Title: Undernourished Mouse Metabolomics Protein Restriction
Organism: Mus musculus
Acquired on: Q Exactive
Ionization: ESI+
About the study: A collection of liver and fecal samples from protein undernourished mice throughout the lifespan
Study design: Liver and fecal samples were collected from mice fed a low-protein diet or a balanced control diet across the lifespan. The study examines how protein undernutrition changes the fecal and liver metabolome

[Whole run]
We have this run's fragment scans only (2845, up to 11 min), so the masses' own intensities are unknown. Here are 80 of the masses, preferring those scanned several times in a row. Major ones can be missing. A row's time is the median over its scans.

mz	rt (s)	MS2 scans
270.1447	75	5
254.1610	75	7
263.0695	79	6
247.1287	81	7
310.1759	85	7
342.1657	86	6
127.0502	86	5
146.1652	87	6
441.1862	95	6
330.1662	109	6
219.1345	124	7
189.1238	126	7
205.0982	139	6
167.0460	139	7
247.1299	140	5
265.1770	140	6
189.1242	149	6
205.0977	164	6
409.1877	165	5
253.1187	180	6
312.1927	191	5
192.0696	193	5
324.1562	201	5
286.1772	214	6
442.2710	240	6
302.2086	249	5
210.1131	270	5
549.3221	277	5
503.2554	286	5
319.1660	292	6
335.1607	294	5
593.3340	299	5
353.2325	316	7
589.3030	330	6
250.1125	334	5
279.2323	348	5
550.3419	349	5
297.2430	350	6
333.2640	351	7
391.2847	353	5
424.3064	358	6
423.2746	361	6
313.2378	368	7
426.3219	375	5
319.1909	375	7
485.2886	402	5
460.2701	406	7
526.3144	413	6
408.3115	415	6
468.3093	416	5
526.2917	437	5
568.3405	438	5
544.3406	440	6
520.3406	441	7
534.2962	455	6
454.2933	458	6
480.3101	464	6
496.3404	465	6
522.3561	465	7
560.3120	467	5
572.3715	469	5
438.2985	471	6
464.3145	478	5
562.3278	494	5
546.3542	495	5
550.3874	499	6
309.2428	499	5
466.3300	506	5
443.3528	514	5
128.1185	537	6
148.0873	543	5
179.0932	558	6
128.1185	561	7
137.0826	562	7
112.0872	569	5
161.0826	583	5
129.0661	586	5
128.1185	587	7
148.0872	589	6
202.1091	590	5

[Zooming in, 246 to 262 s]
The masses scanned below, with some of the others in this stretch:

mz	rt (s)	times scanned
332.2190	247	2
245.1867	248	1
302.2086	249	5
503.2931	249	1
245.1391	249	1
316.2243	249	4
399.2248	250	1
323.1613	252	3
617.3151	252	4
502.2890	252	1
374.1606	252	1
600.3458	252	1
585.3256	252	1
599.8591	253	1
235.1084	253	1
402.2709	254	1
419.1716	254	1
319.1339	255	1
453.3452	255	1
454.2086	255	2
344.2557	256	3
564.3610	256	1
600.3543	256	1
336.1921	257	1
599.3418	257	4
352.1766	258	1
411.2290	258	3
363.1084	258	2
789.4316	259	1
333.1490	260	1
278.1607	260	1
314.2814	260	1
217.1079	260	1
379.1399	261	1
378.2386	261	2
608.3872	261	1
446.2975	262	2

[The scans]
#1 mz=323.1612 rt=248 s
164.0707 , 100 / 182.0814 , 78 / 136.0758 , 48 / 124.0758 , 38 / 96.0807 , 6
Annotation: Best ion formula, uncertain: C16H23N2O5+. Estimated probability 0.51.
Fragment ions: 96.0807: C6H10N+; 124.0758: C7H10NO+; 136.0758: C8H10NO+; 164.0707: C9H10NO2+; 182.0814: C9H12NO3+

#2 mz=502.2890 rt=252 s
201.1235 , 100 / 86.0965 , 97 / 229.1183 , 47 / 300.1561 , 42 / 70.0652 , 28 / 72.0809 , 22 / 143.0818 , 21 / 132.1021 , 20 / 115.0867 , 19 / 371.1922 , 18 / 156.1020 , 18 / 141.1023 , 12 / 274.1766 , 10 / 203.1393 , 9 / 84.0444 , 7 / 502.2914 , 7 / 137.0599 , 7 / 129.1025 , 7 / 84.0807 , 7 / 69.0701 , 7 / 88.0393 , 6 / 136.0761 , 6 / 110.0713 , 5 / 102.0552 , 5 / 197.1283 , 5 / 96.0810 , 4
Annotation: Likely formula C22H39N5O8 ([M+H]+, ion C22H40N5O8+). Estimated probability 0.81.
Fragment ions: 69.0701: C5H9+; 70.0652: C4H8N+; 72.0809: C4H10N+; 84.0444: C4H6NO+; 84.0807: C5H10N+; 86.0965: C5H12N+; 88.0393: C3H6NO2+; 96.0810: C6H10N+; 102.0552: C4H8NO2+; 110.0713: C5H8N3+; 115.0867: C5H11N2O+; 129.1025: C6H13N2O+; 132.1021: C6H14NO2+; 136.0761: C8H10NO+; 137.0599: C8H9O2+; 141.1023: C7H13N2O+; 143.0818: C6H11N2O2+; 156.1020: C8H14NO2+; 197.1283: C10H17N2O2+; 201.1235: C9H17N2O3+; 203.1393: C9H19N2O3+; 229.1183: C10H17N2O4+; 274.1766: C12H24N3O4+; 300.1561: C13H22N3O5+; 371.1922: C16H27N4O6+; 502.2914: precursor

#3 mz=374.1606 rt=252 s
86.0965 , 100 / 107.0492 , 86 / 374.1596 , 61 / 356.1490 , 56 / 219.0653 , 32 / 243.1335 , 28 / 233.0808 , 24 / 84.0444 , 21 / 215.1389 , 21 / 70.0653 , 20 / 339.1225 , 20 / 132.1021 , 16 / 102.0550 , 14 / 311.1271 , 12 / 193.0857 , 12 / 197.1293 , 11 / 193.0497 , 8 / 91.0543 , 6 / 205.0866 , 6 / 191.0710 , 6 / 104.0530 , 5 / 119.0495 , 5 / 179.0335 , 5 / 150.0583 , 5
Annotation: Best ion formula, uncertain: C20H24NO6+. Estimated probability 0.80.
Fragment ions: 70.0653: C4H8N+; 84.0444: C4H6NO+; 86.0965: C5H12N+; 91.0543: C7H7+; 102.0550: C4H8NO2+; 107.0492: C7H7O+; 119.0495: C8H7O+; 132.1021: C6H14NO2+; 179.0335: C9H7O4+; 191.0710: C11H11O3+; 193.0497: C10H9O4+; 193.0857: C11H13O3+; 205.0866: C12H13O3+; 219.0653: C12H11O4+; 233.0808: C13H13O4+; 311.1271: C19H19O4+; 339.1225: C20H19O5+; 356.1490: C20H22NO5+; 374.1596: precursor

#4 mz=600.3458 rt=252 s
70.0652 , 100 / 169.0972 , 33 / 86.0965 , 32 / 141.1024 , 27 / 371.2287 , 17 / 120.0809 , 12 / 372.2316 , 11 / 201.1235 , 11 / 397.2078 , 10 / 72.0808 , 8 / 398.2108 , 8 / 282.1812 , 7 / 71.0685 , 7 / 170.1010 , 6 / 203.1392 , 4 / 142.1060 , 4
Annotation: Likely formula C27H46N6O9 ([M+H]+, ion C27H47N6O9+). Estimated probability 0.87. Class: Polypeptides. What was isolated is the M+1 isotope of that ion.

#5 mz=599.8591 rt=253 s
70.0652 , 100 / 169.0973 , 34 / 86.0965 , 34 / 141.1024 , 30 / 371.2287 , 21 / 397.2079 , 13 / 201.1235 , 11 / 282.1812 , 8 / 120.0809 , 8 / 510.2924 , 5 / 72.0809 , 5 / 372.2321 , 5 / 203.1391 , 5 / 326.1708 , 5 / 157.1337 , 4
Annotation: Fragments with one fitting formula: 169.0973 C8H13N2O2+, 141.1024 C7H13N2O+, 120.0809 C8H10N+, 86.0965 C5H12N+, 72.0809 C4H10N+, 70.0652 C4H8N+. Often a marker: 86.0965 (leucine or isoleucine immonium), 70.0652 (proline immonium); isomers are possible.

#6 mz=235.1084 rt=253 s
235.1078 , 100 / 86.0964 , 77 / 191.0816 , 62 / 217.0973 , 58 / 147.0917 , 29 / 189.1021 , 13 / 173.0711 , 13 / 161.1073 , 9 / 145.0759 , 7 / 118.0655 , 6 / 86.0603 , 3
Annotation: The ion is C12H15N2O3+. A better scan would help confirm this. Estimated probability 0.93.
Fragment ions: 86.0603: C4H8NO+; 118.0655: C8H8N+; 145.0759: C9H9N2+; 147.0917: C9H11N2+; 161.1073: C10H13N2+; 173.0711: C10H9N2O+; 189.1021: C11H13N2O+; 191.0816: C10H11N2O2+; 217.0973: C12H13N2O2+; 235.1078: precursor

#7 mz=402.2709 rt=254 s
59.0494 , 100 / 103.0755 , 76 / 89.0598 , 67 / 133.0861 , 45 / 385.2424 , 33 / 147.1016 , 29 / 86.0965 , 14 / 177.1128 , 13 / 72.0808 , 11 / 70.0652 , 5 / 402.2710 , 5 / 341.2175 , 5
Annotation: [M+NH4]+ of C17H36O9; best candidate, uncertain: COCCOCCOCCOCCOCCOCCOCCOCCO. Estimated probability 0.70. Class: Organooxygen compounds.
Possible structures for C17H36O9 [M+NH4]+ (probability): COCCOCCOCCOCCOCCOCCOCCOCCO (0.70); something else (0.30)
Fragment ions: 59.0494: C3H7O+; 89.0598: C4H9O2+; 103.0755: C5H11O2+; 133.0861: C6H13O3+; 147.1016: C7H15O3+; 177.1128: C8H17O4+; 341.2175: C15H33O8+; 385.2424: C17H37O9+; 402.2710: precursor

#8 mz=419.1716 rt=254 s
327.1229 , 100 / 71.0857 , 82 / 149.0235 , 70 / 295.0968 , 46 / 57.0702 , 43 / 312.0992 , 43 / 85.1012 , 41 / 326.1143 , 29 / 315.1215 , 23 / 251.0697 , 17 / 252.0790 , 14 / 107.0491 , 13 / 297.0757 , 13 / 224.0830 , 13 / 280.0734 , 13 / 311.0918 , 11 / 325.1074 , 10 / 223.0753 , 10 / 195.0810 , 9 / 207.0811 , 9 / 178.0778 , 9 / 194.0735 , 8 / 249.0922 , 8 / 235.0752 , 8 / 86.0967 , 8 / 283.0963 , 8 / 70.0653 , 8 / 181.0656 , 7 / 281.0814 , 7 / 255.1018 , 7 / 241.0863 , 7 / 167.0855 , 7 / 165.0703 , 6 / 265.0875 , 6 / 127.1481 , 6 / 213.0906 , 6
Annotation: Formula candidates: C23H23N4O4+, score 0.48. Fragments with one fitting formula: 127.1481 C9H19+, 107.0491 C7H7O+, 86.0967 C5H12N+, 85.1012 C6H13+, 71.0857 C5H11+, 70.0653 C4H8N+, 57.0702 C4H9+.

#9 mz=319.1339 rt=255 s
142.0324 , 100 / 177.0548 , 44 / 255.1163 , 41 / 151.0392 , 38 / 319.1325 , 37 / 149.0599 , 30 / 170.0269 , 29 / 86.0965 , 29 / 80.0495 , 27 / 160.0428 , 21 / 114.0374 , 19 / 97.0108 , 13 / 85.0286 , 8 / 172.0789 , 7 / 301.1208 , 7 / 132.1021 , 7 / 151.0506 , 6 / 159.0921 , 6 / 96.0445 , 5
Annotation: Formula candidates: C13H23N2O5S+, score 0.53. If right, neutral C13H22N2O5S, [M+H]+. Assuming C13H23N2O5S+: assigned product ions: 301.1208 C13H21N2O4S+, 255.1163 C12H19N2O2S+, 177.0548 C10H9O3+, 172.0789 C8H14NOS+, 170.0269 C7H8NO2S+, 160.0428 C6H10NO2S+, 159.0921 C10H11N2+, 151.0506 C7H7N2O2+, 151.0392 C8H7O3+, 149.0599 C9H9O2+, 142.0324 C6H8NOS+, 132.1021 C6H14NO2+, 114.0374 C5H8NS+, 97.0108 C5H5S+, 96.0445 C5H6NO+, 86.0965 C5H12N+, 85.0286 C4H5O2+, 80.0495 C5H6N+.

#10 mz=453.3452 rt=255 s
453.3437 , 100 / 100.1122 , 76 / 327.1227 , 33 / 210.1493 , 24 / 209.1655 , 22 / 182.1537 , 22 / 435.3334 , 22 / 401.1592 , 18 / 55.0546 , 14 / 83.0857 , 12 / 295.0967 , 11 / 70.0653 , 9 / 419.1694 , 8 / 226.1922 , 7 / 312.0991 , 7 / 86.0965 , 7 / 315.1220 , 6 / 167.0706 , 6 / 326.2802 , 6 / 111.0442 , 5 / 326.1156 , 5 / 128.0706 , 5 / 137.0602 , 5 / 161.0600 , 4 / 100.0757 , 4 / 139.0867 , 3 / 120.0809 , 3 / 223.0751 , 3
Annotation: Best ion formula, uncertain: C24H45N4O4+. Estimated probability 0.56.
Possible structures for C24H44N4O4 [M+H]+ (probability): O=C1CCCCC(=O)NCCCCCCNC(=O)CCCCC(=O)NCCCCCCN1 (0.44); something else (0.56)
Fragment ions: 55.0546: C4H7+; 70.0653: C4H8N+; 83.0857: C6H11+; 86.0965: C5H12N+; 100.0757: C5H10NO+; 100.1122: C6H14N+; 111.0442: C6H7O2+; 120.0809: C8H10N+; 128.0706: C6H10NO2+; 137.0602: C8H9O2+; 139.0867: C7H11N2O+; 161.0600: C10H9O2+; 167.0706: C9H11O3+; 182.1537: C11H20NO+; 209.1655: C12H21N2O+; 210.1493: C12H20NO2+; 223.0751: C15H11O2+; 226.1922: C12H24N3O+; 326.2802: C18H36N3O2+; 435.3334: C24H43N4O3+; 453.3437: precursor

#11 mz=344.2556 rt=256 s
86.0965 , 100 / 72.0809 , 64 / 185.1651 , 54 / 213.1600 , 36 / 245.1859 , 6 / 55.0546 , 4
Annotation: Likely formula C17H33N3O4 ([M+H]+, ion C17H34N3O4+). Estimated probability 0.99. Class: Polypeptides.
Possible structures for C17H33N3O4 [M+H]+ (probability): Val-Ile-Ile, CCC(C)C(NC(=O)C(NC(=O)C(N)C(C)C)C(C)CC)C(=O)O (0.06); Val-Ile-Leu, CCC(C)C(NC(=O)C(N)C(C)C)C(=O)NC(CC(C)C)C(=O)O (0.04); Val-Leu-Ile, CCC(C)C(NC(=O)C(CC(C)C)NC(=O)C(N)C(C)C)C(=O)O (0.03); something else (0.87)
Fragment ions: 55.0546: C4H7+; 72.0809: C4H10N+; 86.0965: C5H12N+; 185.1651: C10H21N2O+; 213.1600: C11H21N2O2+; 245.1859: C12H25N2O3+

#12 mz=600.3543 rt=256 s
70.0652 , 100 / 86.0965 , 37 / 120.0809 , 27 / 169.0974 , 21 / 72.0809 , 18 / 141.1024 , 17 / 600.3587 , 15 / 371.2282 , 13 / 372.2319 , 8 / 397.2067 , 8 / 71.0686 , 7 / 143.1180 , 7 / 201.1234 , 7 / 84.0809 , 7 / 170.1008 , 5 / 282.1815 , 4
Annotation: Fragments with one fitting formula: 169.0974 C8H13N2O2+, 143.1180 C7H15N2O+, 141.1024 C7H13N2O+, 120.0809 C8H10N+, 86.0965 C5H12N+, 84.0809 C5H10N+, 72.0809 C4H10N+, 70.0652 C4H8N+. Often a marker: 120.0809 (phenylalanine immonium), 86.0965 (leucine or isoleucine immonium), 70.0652 (proline immonium); isomers are possible.

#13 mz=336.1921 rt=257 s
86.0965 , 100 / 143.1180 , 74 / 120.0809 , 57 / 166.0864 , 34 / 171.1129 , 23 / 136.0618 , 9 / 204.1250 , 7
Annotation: Likely formula C17H25N3O4 ([M+H]+, ion C17H26N3O4+). Estimated probability 1.00.
Possible structures for C17H25N3O4 [M+H]+ (probability): Gly-Ile-Phe, CCC(C)C(NC(=O)CN)C(=O)NC(Cc1ccccc1)C(=O)O (0.22); Gly-Leu-Phe, CC(C)CC(NC(=O)CN)C(=O)NC(Cc1ccccc1)C(=O)O (0.19); something else (0.59)
Fragment ions: 86.0965: C5H12N+; 120.0809: C8H10N+; 143.1180: C7H15N2O+; 166.0864: C9H12NO2+; 171.1129: C8H15N2O2+

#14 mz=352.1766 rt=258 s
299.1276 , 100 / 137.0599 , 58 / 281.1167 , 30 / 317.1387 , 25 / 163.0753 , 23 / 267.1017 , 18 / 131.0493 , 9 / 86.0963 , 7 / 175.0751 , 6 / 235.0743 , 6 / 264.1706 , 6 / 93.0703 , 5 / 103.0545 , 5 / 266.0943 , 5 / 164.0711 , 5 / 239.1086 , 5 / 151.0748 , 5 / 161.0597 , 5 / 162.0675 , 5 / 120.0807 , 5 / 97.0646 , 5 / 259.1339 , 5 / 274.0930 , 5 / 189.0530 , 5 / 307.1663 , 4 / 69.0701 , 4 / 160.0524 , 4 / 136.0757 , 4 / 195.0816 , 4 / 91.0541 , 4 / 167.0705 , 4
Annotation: Likely formula C18H22O6 ([M+NH4]+, ion C18H26NO6+). Estimated probability 0.88.
Fragment ions: 69.0701: C5H9+; 91.0541: C7H7+; 93.0703: C7H9+; 97.0646: C6H9O+; 103.0545: C8H7+; 131.0493: C9H7O+; 137.0599: C8H9O2+; 151.0748: C9H11O2+; 161.0597: C10H9O2+; 163.0753: C10H11O2+; 164.0711: C9H10NO2+; 167.0705: C9H11O3+; 175.0751: C11H11O2+; 259.1339: C16H19O3+; 267.1017: C17H15O3+; 281.1167: C18H17O3+; 299.1276: C18H19O4+; 317.1387: C18H21O5+

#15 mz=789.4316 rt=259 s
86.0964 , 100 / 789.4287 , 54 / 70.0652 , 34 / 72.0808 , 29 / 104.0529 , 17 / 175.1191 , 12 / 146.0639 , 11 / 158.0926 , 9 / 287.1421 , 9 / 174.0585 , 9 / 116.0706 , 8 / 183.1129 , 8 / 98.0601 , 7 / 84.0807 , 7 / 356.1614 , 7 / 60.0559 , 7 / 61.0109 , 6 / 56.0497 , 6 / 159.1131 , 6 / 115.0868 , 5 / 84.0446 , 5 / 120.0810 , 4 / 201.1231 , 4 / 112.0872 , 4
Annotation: Best ion formula, uncertain: C33H61N10O10S+. Estimated probability 0.71.
Fragment ions: 56.0497: C3H6N+; 61.0109: C2H5S+; 70.0652: C4H8N+; 72.0808: C4H10N+; 84.0446: C4H6NO+; 84.0807: C5H10N+; 86.0964: C5H12N+; 98.0601: C5H8NO+; 104.0529: C4H10NS+; 112.0872: C5H10N3+; 115.0868: C5H11N2O+; 116.0706: C5H10NO2+; 120.0810: C8H10N+; 146.0639: C6H12NOS+; 158.0926: C6H12N3O2+; 159.1131: C7H15N2O2+; 174.0585: C7H12NO2S+; 175.1191: C6H15N4O2+; 201.1231: C9H17N2O3+; 789.4287: precursor

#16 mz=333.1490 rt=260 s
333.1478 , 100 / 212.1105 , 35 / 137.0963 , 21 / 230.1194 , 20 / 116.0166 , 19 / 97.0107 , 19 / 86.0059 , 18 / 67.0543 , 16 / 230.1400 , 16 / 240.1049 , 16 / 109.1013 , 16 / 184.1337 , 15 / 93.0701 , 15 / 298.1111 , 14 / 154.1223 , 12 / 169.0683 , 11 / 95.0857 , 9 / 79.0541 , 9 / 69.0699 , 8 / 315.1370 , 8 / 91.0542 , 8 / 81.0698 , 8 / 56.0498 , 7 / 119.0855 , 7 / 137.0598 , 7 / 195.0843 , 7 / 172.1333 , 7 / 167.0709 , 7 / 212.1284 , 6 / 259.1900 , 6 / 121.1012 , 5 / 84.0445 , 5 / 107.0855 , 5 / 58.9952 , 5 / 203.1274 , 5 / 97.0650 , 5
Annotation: Likely formula C14H24N2O5S ([M+H]+, ion C14H25N2O5S+). Estimated probability 0.87. Class: Carboxylic acids and derivatives.
Possible structures for C14H24N2O5S [M+H]+ (probability): O=C(O)CCCCCCCC1NC(C(=O)NCC(=O)O)CS1 (in silico) (0.17); something else (0.83)
Fragment ions: 56.0498: C3H6N+; 58.9952: C2H3S+; 67.0543: C5H7+; 69.0699: C5H9+; 79.0541: C6H7+; 81.0698: C6H9+; 84.0445: C4H6NO+; 86.0059: C3H4NS+; 91.0542: C7H7+; 93.0701: C7H9+; 95.0857: C7H11+; 97.0107: C5H5S+; 97.0650: C6H9O+; 107.0855: C8H11+; 109.1013: C8H13+; 116.0166: C4H6NOS+; 119.0855: C9H11+; 121.1012: C9H13+; 137.0598: C8H9O2+; 137.0963: C9H13O+; 154.1223: C9H16NO+; 167.0709: C9H11O3+; 169.0683: C9H13OS+; 172.1333: C9H18NO2+; 184.1337: C10H18NO2+; 195.0843: C11H15OS+; 203.1274: C10H19O4+; 212.1105: C11H18NOS+; 212.1284: C11H18NO3+; 240.1049: C12H18NO2S+; 298.1111: C14H20NO4S+; 315.1370: C14H23N2O4S+; 333.1478: precursor

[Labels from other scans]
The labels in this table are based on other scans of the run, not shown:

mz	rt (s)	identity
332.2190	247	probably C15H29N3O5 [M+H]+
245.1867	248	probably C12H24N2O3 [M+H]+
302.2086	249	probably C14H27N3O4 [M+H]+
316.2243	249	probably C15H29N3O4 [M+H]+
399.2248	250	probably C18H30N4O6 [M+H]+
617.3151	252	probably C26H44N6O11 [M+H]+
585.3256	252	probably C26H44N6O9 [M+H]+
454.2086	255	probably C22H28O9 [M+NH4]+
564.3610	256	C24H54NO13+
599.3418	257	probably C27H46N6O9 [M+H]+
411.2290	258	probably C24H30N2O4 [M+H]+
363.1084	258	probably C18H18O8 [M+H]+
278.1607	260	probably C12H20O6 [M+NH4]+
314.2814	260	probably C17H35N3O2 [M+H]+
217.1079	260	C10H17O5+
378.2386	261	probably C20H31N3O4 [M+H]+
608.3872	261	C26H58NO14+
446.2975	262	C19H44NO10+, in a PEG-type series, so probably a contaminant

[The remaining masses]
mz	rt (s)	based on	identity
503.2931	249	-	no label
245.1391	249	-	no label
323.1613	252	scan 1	tentatively C16H23N2O5+
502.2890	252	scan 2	probably C22H39N5O8 [M+H]+
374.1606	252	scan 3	tentatively C20H24NO6+
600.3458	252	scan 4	perhaps an isotope peak of C27H47N6O9+
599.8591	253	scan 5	no label
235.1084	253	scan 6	probably C12H15N2O3+
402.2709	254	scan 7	tentatively COCCOCCOCCOCCOCCOCCOCCOCCO, C17H36O9 [M+NH4]+, usually a lab contaminant
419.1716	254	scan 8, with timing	probably [M+H-H2O]+ of the molecule that gives 454.2086 (C22H28O9)
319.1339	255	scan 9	no label
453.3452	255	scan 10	tentatively C24H45N4O4+
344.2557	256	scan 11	probably C17H33N3O4 [M+H]+
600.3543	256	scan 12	no label
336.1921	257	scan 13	probably C17H25N3O4 [M+H]+
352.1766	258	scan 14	probably C18H22O6 [M+NH4]+
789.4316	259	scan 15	tentatively C33H61N10O10S+
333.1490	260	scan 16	probably C14H24N2O5S [M+H]+
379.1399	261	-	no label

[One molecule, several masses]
- At 255 s, 2 masses probably come from one molecule, C22H28O9: 454.2086 [M+NH4]+ and 419.1716 [M+H-H2O]+.